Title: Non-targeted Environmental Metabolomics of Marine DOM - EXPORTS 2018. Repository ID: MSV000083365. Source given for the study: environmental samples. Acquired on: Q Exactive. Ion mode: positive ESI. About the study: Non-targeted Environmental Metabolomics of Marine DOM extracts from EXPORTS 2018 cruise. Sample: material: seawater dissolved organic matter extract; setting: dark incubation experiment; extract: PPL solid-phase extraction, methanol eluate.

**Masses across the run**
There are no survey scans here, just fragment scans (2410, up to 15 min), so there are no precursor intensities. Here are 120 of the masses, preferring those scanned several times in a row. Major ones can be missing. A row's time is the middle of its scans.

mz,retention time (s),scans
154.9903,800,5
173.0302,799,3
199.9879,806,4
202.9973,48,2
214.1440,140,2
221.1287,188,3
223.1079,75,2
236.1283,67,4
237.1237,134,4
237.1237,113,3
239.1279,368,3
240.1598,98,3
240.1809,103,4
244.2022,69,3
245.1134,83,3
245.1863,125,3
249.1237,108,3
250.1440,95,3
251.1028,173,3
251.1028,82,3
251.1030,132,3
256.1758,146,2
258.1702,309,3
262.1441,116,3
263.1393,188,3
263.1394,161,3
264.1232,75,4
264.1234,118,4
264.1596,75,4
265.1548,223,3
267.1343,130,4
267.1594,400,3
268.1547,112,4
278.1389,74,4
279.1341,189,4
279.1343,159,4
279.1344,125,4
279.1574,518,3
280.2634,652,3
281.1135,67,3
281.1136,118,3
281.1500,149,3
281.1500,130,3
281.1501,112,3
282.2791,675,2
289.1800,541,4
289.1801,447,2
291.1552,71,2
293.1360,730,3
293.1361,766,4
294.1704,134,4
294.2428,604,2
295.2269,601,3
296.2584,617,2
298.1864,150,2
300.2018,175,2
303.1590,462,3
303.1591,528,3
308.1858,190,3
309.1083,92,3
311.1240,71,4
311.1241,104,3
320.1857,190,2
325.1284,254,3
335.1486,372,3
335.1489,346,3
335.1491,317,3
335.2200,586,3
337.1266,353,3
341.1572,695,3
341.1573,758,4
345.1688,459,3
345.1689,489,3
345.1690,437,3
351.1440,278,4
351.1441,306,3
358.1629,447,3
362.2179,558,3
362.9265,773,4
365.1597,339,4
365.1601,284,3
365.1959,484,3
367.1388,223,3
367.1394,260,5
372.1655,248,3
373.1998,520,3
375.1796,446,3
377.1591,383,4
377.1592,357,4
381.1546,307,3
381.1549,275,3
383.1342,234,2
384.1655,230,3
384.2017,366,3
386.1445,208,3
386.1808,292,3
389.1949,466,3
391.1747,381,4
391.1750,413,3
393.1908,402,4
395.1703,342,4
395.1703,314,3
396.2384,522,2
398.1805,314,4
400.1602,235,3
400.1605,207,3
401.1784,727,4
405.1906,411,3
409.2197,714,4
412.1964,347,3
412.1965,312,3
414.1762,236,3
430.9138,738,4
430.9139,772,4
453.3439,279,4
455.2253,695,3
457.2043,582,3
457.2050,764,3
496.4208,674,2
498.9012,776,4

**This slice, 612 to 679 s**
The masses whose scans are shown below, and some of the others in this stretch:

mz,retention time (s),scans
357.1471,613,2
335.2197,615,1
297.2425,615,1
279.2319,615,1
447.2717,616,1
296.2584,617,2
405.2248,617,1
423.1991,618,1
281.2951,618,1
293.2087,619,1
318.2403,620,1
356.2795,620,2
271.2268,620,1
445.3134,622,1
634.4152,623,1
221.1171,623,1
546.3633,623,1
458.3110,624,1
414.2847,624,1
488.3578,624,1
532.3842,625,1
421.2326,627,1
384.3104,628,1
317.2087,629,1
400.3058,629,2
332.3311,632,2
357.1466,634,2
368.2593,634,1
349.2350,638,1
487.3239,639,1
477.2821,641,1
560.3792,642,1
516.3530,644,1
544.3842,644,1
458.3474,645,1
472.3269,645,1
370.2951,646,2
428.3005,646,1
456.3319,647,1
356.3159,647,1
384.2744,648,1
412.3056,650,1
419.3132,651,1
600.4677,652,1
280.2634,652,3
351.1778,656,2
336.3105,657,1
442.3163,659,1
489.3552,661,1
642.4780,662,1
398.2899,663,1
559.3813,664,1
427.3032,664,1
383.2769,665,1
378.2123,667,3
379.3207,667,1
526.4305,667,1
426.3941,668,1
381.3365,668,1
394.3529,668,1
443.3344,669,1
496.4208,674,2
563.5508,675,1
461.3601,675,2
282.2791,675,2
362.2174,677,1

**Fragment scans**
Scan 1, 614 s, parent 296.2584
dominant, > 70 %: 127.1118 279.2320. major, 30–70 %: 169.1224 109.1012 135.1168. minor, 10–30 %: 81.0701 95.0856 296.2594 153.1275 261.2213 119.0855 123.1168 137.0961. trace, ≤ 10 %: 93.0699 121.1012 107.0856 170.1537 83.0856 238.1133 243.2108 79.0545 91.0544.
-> Composition C18H34NO2+; not identified further. Confidence 0.98.
Peak formulas, by exact mass: 296.2594 = C18H34NO2+ precursor; 279.2320 = C18H31O2+; 261.2213 = C18H29O+; 243.2108 = C18H27+; 170.1537 = C10H20NO+; 169.1224 = C10H17O2+; 153.1275 = C10H17O+; 137.0961 = C9H13O+; 135.1168 = C10H15+; 127.1118 = C8H15O+; 123.1168 = C9H15+; 119.0855 = C9H11+; 109.1012 = C8H13+; 107.0856 = C8H11+; 95.0856 = C7H11+; 93.0699 = C7H9+; 91.0544 = C7H7+; 83.0856 = C6H11+; 81.0701 = C6H9+; 79.0545 = C6H7+

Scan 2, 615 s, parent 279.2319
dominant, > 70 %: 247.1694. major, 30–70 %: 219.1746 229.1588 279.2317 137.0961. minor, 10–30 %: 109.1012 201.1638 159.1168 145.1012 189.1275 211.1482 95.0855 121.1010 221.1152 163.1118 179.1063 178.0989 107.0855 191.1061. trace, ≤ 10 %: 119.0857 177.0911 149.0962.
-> Composition C18H31O2+; not identified further.

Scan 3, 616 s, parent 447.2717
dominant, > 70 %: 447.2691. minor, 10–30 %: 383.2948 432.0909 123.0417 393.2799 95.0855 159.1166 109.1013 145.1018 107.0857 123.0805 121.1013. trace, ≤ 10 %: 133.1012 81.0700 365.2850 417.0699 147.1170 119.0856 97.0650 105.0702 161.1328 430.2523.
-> Fragments with one fitting formula: 161.1328 C12H17+, 159.1166 C12H15+, 147.1170 C11H15+, 145.1018 C11H13+, 133.1012 C10H13+, 119.0856 C9H11+, 109.1013 C8H13+, 107.0857 C8H11+, 105.0702 C8H9+, 97.0650 C6H9O+, 95.0855 C7H11+, 81.0700 C6H9+. Formula: undetermined. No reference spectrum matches.

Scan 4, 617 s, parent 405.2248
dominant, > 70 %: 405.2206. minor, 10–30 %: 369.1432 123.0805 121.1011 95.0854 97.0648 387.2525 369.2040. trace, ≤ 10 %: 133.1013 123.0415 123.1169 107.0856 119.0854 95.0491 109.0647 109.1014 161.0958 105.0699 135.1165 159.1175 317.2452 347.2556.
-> Precursor loses 2 H2O to 369.2040. Fragments with one fitting formula: 161.0958 C11H13O+, 159.1175 C12H15+, 135.1165 C10H15+, 133.1013 C10H13+, 123.1169 C9H15+, 119.0854 C9H11+, 109.1014 C8H13+, 109.0647 C7H9O+, 107.0856 C8H11+, 105.0699 C8H9+, 97.0648 C6H9O+, 95.0854 C7H11+, 95.0491 C6H7O+. Formula: undetermined. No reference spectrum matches.

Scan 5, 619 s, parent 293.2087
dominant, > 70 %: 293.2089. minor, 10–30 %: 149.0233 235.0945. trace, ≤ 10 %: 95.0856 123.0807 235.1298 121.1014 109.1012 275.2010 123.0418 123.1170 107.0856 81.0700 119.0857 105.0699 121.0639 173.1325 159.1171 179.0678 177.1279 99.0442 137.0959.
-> Fragments with one fitting formula: 123.1170 C9H15+, 109.1012 C8H13+, 99.0442 C5H7O2+, 95.0856 C7H11+, 81.0700 C6H9+. Formula: undetermined. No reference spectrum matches.

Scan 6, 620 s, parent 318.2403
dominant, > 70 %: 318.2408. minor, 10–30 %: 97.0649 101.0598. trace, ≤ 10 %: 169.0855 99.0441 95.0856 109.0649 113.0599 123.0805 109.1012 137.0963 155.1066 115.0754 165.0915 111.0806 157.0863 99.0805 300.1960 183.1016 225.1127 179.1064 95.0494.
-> Tentatively the lipid FA 18:2;O amide (C18H33NO2, [M+Na]+). Another ion of the same compound would help confirm this. Confidence 0.51.
Peak formulas, by exact mass: 318.2408 = C18H33NNaO2+ precursor; 179.1064 = C11H15O2+; 165.0915 = C10H13O2+; 155.1066 = C9H15O2+; 137.0963 = C9H13O+; 115.0754 = C6H11O2+; 113.0599 = C6H9O2+; 111.0806 = C7H11O+; 109.1012 = C8H13+; 109.0649 = C7H9O+; 101.0598 = C5H9O2+; 99.0805 = C6H11O+; 99.0441 = C5H7O2+; 97.0649 = C6H9O+; 95.0856 = C7H11+; 95.0494 = C6H7O+

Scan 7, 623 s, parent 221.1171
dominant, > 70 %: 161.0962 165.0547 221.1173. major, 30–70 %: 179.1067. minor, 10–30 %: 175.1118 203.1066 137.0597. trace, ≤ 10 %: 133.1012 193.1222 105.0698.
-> Composition C13H17O3+; not identified further. Confidence 1.00.
Peak formulas, by exact mass: 221.1173 = C13H17O3+ precursor; 203.1066 = C13H15O2+; 193.1222 = C12H17O2+; 179.1067 = C11H15O2+; 175.1118 = C12H15O+; 165.0547 = C9H9O3+; 161.0962 = C11H13O+; 137.0597 = C8H9O2+; 133.1012 = C10H13+

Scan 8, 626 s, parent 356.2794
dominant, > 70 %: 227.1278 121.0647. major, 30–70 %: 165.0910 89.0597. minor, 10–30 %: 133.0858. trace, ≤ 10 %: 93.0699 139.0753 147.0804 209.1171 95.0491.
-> Composition C20H38NO4+; not identified further. Confidence 1.00. Likely class: Benzene and substituted derivatives.
Peak formulas, by exact mass: 227.1278 = C12H19O4+; 165.0910 = C10H13O2+; 147.0804 = C10H11O+; 139.0753 = C8H11O2+; 121.0647 = C8H9O+; 93.0699 = C7H9+

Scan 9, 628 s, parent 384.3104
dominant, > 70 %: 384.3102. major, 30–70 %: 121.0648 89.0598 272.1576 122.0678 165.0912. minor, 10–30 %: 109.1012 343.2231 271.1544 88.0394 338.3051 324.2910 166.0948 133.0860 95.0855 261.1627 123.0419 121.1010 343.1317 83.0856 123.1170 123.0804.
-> Ion formula probably C22H42NO4+. Confidence 0.79.
Peak formulas, by exact mass: 384.3102 = C22H42NO4+ precursor; 338.3051 = C21H40NO2+; 324.2910 = C20H38NO2+; 165.0912 = C10H13O2+; 123.1170 = C9H15+; 121.0648 = C8H9O+; 109.1012 = C8H13+; 95.0855 = C7H11+; 88.0394 = C3H6NO2+; 83.0856 = C6H11+

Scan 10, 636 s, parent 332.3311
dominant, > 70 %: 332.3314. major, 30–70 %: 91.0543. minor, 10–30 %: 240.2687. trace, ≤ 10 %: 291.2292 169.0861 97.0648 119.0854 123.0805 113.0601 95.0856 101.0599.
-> [M]+ of C23H42N: Benzyl-dimethyl-tetradecylammonium, CCCCCCCCCCCCCC[N+](C)(C)Cc1ccccc1, or an isomer much like it. Confidence 0.95. Likely class: Benzene and substituted derivatives.
Peak formulas, by exact mass: 332.3314 = C23H42N+ precursor; 240.2687 = C16H34N+; 91.0543 = C7H7+

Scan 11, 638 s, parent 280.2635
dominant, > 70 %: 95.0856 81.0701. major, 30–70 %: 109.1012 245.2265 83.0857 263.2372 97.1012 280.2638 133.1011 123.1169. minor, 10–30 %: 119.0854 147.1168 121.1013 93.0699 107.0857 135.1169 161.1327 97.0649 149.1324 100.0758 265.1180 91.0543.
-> Composition C18H34NO+; not identified further. Confidence 0.99. Likely class: Fatty Acyls.
Peak formulas, by exact mass: 280.2638 = C18H34NO+ precursor; 263.2372 = C18H31O+; 245.2265 = C18H29+; 149.1324 = C11H17+; 147.1168 = C11H15+; 135.1169 = C10H15+; 133.1011 = C10H13+; 123.1169 = C9H15+; 119.0854 = C9H11+; 109.1012 = C8H13+; 107.0857 = C8H11+; 100.0758 = C5H10NO+; 97.1012 = C7H13+; 97.0649 = C6H9O+; 95.0856 = C7H11+; 93.0699 = C7H9+; 91.0543 = C7H7+; 83.0857 = C6H11+; 81.0701 = C6H9+

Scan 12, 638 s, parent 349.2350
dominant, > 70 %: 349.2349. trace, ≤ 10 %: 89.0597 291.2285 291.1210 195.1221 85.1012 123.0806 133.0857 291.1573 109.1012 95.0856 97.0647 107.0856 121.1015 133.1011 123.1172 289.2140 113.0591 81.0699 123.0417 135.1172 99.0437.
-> Ion formula probably C19H34NaO4+. Confidence 0.75.
Peak formulas, by exact mass: 349.2349 = C19H34NaO4+ precursor; 291.1573 = C15H24NaO4+; 289.2140 = C17H30NaO2+; 135.1172 = C10H15+; 133.1011 = C10H13+; 123.1172 = C9H15+; 123.0417 = C5H8NaO2+; 113.0591 = C6H9O2+; 109.1012 = C8H13+; 107.0856 = C8H11+; 99.0437 = C5H7O2+; 97.0647 = C6H9O+; 95.0856 = C7H11+; 85.1012 = C6H13+; 81.0699 = C6H9+

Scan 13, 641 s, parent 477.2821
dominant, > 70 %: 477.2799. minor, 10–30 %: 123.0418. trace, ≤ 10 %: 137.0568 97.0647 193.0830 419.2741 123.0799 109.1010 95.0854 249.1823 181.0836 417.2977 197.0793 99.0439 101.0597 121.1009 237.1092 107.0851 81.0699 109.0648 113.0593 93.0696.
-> Ion formula probably C25H42NaO7+. Confidence 0.54.
Peak formulas, by exact mass: 477.2799 = C25H42NaO7+ precursor; 249.1823 = C14H26NaO2+; 237.1092 = C11H18NaO4+; 197.0793 = C8H14NaO4+; 193.0830 = C9H14NaO3+; 181.0836 = C8H14NaO3+; 137.0568 = C6H10NaO2+; 123.0418 = C5H8NaO2+; 113.0593 = C6H9O2+; 109.1010 = C8H13+; 109.0648 = C7H9O+; 107.0851 = C8H11+; 101.0597 = C5H9O2+; 99.0439 = C5H7O2+; 97.0647 = C6H9O+; 95.0854 = C7H11+; 93.0696 = C7H9+; 81.0699 = C6H9+

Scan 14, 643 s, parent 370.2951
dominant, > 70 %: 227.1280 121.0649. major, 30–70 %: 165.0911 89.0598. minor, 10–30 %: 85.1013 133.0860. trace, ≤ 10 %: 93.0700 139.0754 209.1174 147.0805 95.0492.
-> Likely formula C21H36O4 ([M+NH4]+, ion C21H40NO4+). Confidence 0.99. Likely class: Phenol ethers.
Chance of each structure for C21H36O4 [M+NH4]+: 0.29 CCCCCCC(C)(C)c1ccc(OCCOCCOCCO)cc1; 0.71 not listed
Peak formulas, by exact mass: 227.1280 = C12H19O4+; 165.0911 = C10H13O2+; 147.0805 = C10H11O+; 139.0754 = C8H11O2+; 121.0649 = C8H9O+; 93.0700 = C7H9+; 85.1013 = C6H13+

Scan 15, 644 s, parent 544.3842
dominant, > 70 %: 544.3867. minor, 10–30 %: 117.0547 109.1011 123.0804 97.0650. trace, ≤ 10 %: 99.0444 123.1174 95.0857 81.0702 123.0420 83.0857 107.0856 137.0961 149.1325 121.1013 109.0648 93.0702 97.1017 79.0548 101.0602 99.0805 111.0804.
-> Formula candidates: C29H54NO8+, score 0.77. Under C29H54NO8+: fragment formulas: 149.1325 C11H17+, 137.0961 C9H13O+, 123.1174 C9H15+, 117.0547 C5H9O3+, 111.0804 C7H11O+, 109.1011 C8H13+, 109.0648 C7H9O+, 107.0856 C8H11+, 101.0602 C5H9O2+, 99.0805 C6H11O+, 99.0444 C5H7O2+, 97.1017 C7H13+, 97.0650 C6H9O+, 95.0857 C7H11+, 93.0702 C7H9+, 83.0857 C6H11+, 81.0702 C6H9+, 79.0548 C6H7+. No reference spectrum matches.

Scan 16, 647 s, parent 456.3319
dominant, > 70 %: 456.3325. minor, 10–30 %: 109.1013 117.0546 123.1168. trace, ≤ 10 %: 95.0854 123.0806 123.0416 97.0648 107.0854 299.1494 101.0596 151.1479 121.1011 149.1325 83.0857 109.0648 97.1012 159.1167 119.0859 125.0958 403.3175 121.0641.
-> Ion formula probably C25H46NO6+. Confidence 0.54.
Peak formulas, by exact mass: 456.3325 = C25H46NO6+ precursor; 299.1494 = C15H23O6+; 159.1167 = C12H15+; 151.1479 = C11H19+; 149.1325 = C11H17+; 125.0958 = C8H13O+; 123.1168 = C9H15+; 121.0641 = C8H9O+; 119.0859 = C9H11+; 117.0546 = C5H9O3+; 109.1013 = C8H13+; 109.0648 = C7H9O+; 107.0854 = C8H11+; 101.0596 = C5H9O2+; 97.1012 = C7H13+; 97.0648 = C6H9O+; 95.0854 = C7H11+; 83.0857 = C6H11+

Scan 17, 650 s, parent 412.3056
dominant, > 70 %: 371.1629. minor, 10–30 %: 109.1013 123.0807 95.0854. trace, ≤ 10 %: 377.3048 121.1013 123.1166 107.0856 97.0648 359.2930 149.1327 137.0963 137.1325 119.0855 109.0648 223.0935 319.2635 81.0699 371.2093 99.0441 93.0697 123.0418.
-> Fragments with one fitting formula: 149.1327 C11H17+, 137.0963 C9H13O+, 123.1166 C9H15+, 109.1013 C8H13+, 107.0856 C8H11+, 97.0648 C6H9O+, 95.0854 C7H11+. Formula: undetermined. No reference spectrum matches.

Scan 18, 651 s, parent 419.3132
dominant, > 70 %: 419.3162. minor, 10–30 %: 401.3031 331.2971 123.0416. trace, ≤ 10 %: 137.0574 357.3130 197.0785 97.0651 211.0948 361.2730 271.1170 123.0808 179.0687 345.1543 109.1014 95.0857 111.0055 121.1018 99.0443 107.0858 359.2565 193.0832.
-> Precursor loses H2O to 401.3031. Fragments with one fitting formula: 109.1014 C8H13+, 107.0858 C8H11+, 99.0443 C5H7O2+, 97.0651 C6H9O+, 95.0857 C7H11+. Formula candidates: C24H44NaO4+, score 0.49. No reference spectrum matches.

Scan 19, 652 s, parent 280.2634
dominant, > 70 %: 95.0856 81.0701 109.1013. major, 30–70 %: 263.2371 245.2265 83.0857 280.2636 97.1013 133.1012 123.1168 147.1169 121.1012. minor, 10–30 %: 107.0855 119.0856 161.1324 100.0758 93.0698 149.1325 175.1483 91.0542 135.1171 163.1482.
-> Composition C18H34NO+; not identified further. Confidence 0.99. Likely class: Fatty Acyls.
Peak formulas, by exact mass: 280.2636 = C18H34NO+ precursor; 263.2371 = C18H31O+; 245.2265 = C18H29+; 163.1482 = C12H19+; 149.1325 = C11H17+; 147.1169 = C11H15+; 135.1171 = C10H15+; 133.1012 = C10H13+; 123.1168 = C9H15+; 119.0856 = C9H11+; 109.1013 = C8H13+; 107.0855 = C8H11+; 100.0758 = C5H10NO+; 97.1013 = C7H13+; 95.0856 = C7H11+; 93.0698 = C7H9+; 91.0542 = C7H7+; 83.0857 = C6H11+; 81.0701 = C6H9+

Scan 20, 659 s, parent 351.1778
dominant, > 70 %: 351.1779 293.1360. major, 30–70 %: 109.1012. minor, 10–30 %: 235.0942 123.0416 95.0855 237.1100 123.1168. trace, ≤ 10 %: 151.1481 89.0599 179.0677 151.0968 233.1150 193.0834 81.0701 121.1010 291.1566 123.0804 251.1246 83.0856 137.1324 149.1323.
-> Likely formula C17H28O6 ([M+Na]+, ion C17H28NaO6+). Confidence 0.90.
Peak formulas, by exact mass: 351.1779 = C17H28NaO6+ precursor; 293.1360 = C14H22NaO5+; 291.1566 = C15H24NaO4+; 251.1246 = C12H20NaO4+; 237.1100 = C11H18NaO4+; 235.0942 = C11H16NaO4+; 233.1150 = C12H18NaO3+; 193.0834 = C9H14NaO3+; 179.0677 = C8H12NaO3+; 151.1481 = C11H19+; 151.0968 = C6H15O4+; 149.1323 = C11H17+; 137.1324 = C10H17+; 123.1168 = C9H15+; 123.0416 = C5H8NaO2+; 109.1012 = C8H13+; 95.0855 = C7H11+; 89.0599 = C4H9O2+; 83.0856 = C6H11+; 81.0701 = C6H9+

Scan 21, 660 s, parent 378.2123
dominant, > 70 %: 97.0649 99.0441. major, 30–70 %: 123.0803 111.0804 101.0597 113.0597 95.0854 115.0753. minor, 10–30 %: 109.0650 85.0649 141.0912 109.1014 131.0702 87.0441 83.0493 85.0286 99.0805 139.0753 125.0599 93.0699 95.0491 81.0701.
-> Composition C17H32NO8+; not identified further. Confidence 0.95.
Chance of each structure for C17H28O8 [M+NH4]+: 0.25 C(OCC(COCC1CO1)(COCC1CO1)COCC1CO1)C1CO1; 0.75 not listed
Peak formulas, by exact mass: 141.0912 = C8H13O2+; 139.0753 = C8H11O2+; 131.0702 = C6H11O3+; 125.0599 = C7H9O2+; 115.0753 = C6H11O2+; 113.0597 = C6H9O2+; 111.0804 = C7H11O+; 109.1014 = C8H13+; 109.0650 = C7H9O+; 101.0597 = C5H9O2+; 99.0805 = C6H11O+; 99.0441 = C5H7O2+; 97.0649 = C6H9O+; 95.0854 = C7H11+; 95.0491 = C6H7O+; 93.0699 = C7H9+; 87.0441 = C4H7O2+; 85.0649 = C5H9O+; 85.0286 = C4H5O2+; 83.0493 = C5H7O+; 81.0701 = C6H9+

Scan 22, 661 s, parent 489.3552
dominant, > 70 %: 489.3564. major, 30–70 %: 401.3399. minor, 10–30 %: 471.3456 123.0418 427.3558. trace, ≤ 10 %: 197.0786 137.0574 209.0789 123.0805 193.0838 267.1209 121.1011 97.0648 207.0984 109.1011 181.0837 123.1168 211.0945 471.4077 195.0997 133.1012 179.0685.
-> Ion formula probably C28H50NaO5+. Confidence 0.56.
Peak formulas, by exact mass: 489.3564 = C28H50NaO5+ precursor; 471.3456 = C28H48NaO4+; 427.3558 = C27H48NaO2+; 401.3399 = C25H46NaO2+; 267.1209 = C12H20NaO5+; 211.0945 = C9H16NaO4+; 209.0789 = C9H14NaO4+; 207.0984 = C10H16NaO3+; 197.0786 = C8H14NaO4+; 195.0997 = C9H16NaO3+; 193.0838 = C9H14NaO3+; 181.0837 = C8H14NaO3+; 179.0685 = C8H12NaO3+; 137.0574 = C6H10NaO2+; 133.1012 = C10H13+; 123.1168 = C9H15+; 123.0418 = C5H8NaO2+; 109.1011 = C8H13+; 97.0648 = C6H9O+

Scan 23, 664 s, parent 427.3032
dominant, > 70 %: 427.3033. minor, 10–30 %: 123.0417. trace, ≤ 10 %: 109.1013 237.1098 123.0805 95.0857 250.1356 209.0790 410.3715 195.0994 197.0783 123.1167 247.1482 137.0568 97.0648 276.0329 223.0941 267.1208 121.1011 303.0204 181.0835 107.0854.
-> Ion formula probably C22H44NaO6+. Confidence 0.56.
Peak formulas, by exact mass: 427.3033 = C22H44NaO6+ precursor; 197.0783 = C8H14NaO4+; 195.0994 = C9H16NaO3+; 181.0835 = C8H14NaO3+; 137.0568 = C6H10NaO2+; 123.1167 = C9H15+; 123.0417 = C5H8NaO2+; 109.1013 = C8H13+; 107.0854 = C8H11+; 97.0648 = C6H9O+; 95.0857 = C7H11+

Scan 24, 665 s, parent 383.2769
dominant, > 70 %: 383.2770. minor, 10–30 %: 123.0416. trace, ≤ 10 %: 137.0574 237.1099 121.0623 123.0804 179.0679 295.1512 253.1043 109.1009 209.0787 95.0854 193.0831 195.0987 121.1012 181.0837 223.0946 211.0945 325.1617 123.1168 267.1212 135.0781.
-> Fragments with one fitting formula: 123.1168 C9H15+, 109.1009 C8H13+, 95.0854 C7H11+. Formula: undetermined. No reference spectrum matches.

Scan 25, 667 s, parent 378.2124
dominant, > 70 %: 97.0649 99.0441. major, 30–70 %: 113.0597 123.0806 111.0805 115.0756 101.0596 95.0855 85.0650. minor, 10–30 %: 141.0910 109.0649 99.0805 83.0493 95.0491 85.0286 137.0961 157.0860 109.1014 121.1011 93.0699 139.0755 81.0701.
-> Ion formula probably C17H32NO8+. Confidence 0.88.
Peak formulas, by exact mass: 157.0860 = C8H13O3+; 141.0910 = C8H13O2+; 139.0755 = C8H11O2+; 137.0961 = C9H13O+; 115.0756 = C6H11O2+; 113.0597 = C6H9O2+; 111.0805 = C7H11O+; 109.1014 = C8H13+; 109.0649 = C7H9O+; 101.0596 = C5H9O2+; 99.0805 = C6H11O+; 99.0441 = C5H7O2+; 97.0649 = C6H9O+; 95.0855 = C7H11+; 95.0491 = C6H7O+; 93.0699 = C7H9+; 85.0650 = C5H9O+; 85.0286 = C4H5O2+; 83.0493 = C5H7O+; 81.0701 = C6H9+

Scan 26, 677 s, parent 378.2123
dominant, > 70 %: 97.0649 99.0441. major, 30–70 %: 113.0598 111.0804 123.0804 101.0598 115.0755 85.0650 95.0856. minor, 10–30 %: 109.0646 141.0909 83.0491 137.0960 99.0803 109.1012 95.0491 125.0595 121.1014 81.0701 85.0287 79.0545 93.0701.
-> Composition C17H32NO8+; not identified further. Confidence 0.95.
Chance of each structure for C17H28O8 [M+NH4]+: 0.25 C(OCC(COCC1CO1)(COCC1CO1)COCC1CO1)C1CO1; 0.75 not listed
Peak formulas, by exact mass: 141.0909 = C8H13O2+; 137.0960 = C9H13O+; 125.0595 = C7H9O2+; 115.0755 = C6H11O2+; 113.0598 = C6H9O2+; 111.0804 = C7H11O+; 109.1012 = C8H13+; 109.0646 = C7H9O+; 101.0598 = C5H9O2+; 99.0803 = C6H11O+; 99.0441 = C5H7O2+; 97.0649 = C6H9O+; 95.0856 = C7H11+; 95.0491 = C6H7O+; 93.0701 = C7H9+; 85.0650 = C5H9O+; 85.0287 = C4H5O2+; 83.0491 = C5H7O+; 81.0701 = C6H9+; 79.0545 = C6H7+

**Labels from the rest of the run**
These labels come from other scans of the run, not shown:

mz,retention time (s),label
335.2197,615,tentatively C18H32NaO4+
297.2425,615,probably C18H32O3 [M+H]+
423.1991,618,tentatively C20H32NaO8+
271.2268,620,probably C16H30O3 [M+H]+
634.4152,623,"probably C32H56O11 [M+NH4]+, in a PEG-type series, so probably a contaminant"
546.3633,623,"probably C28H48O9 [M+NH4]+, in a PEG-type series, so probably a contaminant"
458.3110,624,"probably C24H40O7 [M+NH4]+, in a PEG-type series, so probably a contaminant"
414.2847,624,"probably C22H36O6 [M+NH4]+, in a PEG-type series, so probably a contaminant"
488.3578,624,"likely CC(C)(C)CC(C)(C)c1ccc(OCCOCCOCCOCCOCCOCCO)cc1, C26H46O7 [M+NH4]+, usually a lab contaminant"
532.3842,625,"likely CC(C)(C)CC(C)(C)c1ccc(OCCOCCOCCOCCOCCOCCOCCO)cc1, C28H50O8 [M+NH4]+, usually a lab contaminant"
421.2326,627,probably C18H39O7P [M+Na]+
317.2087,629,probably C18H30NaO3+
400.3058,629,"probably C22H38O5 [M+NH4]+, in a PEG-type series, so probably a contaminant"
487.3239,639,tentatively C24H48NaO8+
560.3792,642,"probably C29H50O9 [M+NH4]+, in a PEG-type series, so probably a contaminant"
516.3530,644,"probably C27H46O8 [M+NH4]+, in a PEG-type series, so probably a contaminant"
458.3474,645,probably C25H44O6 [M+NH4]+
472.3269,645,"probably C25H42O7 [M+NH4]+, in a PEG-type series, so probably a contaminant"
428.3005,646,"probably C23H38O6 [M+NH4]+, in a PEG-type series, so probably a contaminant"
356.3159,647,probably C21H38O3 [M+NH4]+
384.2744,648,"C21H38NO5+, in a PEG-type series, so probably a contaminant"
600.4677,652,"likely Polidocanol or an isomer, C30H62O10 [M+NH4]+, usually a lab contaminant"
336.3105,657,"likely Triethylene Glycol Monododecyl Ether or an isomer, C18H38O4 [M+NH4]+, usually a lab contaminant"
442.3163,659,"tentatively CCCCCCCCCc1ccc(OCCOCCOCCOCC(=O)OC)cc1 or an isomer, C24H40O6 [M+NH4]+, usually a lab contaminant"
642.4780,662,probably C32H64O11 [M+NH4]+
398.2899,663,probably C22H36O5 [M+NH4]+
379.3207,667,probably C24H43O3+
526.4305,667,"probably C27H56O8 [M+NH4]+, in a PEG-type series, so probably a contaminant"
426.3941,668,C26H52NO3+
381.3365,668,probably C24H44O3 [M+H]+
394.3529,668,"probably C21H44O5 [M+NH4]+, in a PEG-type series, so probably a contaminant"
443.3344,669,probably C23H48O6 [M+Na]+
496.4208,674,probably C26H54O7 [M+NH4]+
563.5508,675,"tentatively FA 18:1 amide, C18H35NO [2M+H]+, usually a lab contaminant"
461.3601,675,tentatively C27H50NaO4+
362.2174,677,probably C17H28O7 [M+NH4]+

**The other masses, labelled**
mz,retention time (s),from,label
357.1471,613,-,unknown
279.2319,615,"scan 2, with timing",probably [M+H-H2O]+ of the molecule that gives 297.2425 (C18H32O3)
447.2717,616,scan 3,unknown
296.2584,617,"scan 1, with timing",probably [M+H]+ of the molecule that gives 318.2403 (tentatively FA 18:2;O amide)
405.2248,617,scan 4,unknown
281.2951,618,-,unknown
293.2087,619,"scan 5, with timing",probably [M+Na]+ of the molecule that gives 271.2268 (C16H30O3)
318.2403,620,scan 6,"tentatively FA 18:2;O amide, C18H33NO2 [M+Na]+"
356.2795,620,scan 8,"C20H38NO4+, in a PEG-type series, so probably a contaminant"
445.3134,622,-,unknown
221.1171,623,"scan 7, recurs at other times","C13H17O3+ (perhaps background, or a peak's tail)"
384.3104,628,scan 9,tentatively C22H42NO4+
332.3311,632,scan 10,"Benzyl-dimethyl-tetradecylammonium or an isomer, C23H42N [M]+, usually a lab contaminant"
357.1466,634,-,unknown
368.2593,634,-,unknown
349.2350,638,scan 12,tentatively C19H34NaO4+
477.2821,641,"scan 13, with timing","probably [M+Na]+ of the molecule that gives 472.3269 (C25H42O7), in a PEG-type series, so probably a contaminant"
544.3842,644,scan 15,unknown
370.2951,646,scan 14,probably C21H36O4 [M+NH4]+
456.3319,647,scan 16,tentatively C25H46NO6+
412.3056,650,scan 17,unknown
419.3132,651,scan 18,unknown
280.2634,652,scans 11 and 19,C18H34NO+
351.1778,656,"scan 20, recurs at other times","probably C17H28O6 [M+Na]+ (perhaps background, or a peak's tail)"
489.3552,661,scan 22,tentatively C28H50NaO5+
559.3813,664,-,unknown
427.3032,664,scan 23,tentatively C22H44NaO6+
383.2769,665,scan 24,unknown
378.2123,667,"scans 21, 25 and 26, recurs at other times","C17H32NO8+ (perhaps background, or a peak's tail)"
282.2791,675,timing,"probably [M+H]+ of the molecule that gives 563.5508 (tentatively FA 18:1 amide), usually a lab contaminant"

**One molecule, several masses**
- At 615 s, 2 masses probably come from one molecule, C18H32O3: 297.2425 [M+H]+ and 279.2319 [M+H-H2O]+.
- At 620 s, 2 masses probably come from one molecule, tentatively FA 18:2;O amide (C18H33NO2): 318.2403 [M+Na]+ and 296.2584 [M+H]+.
- At 620 s, 2 masses probably come from one molecule, C16H30O3: 271.2268 [M+H]+ and 293.2087 [M+Na]+.
- At 645 s, 2 masses probably come from one molecule, C25H42O7, in a PEG-type series, so probably a contaminant: 472.3269 [M+NH4]+ and 477.2821 [M+Na]+.
- At 675 s, 2 masses probably come from one molecule, tentatively FA 18:1 amide (C18H35NO), usually a lab contaminant: 563.5508 [2M+H]+ and 282.2791 [M+H]+.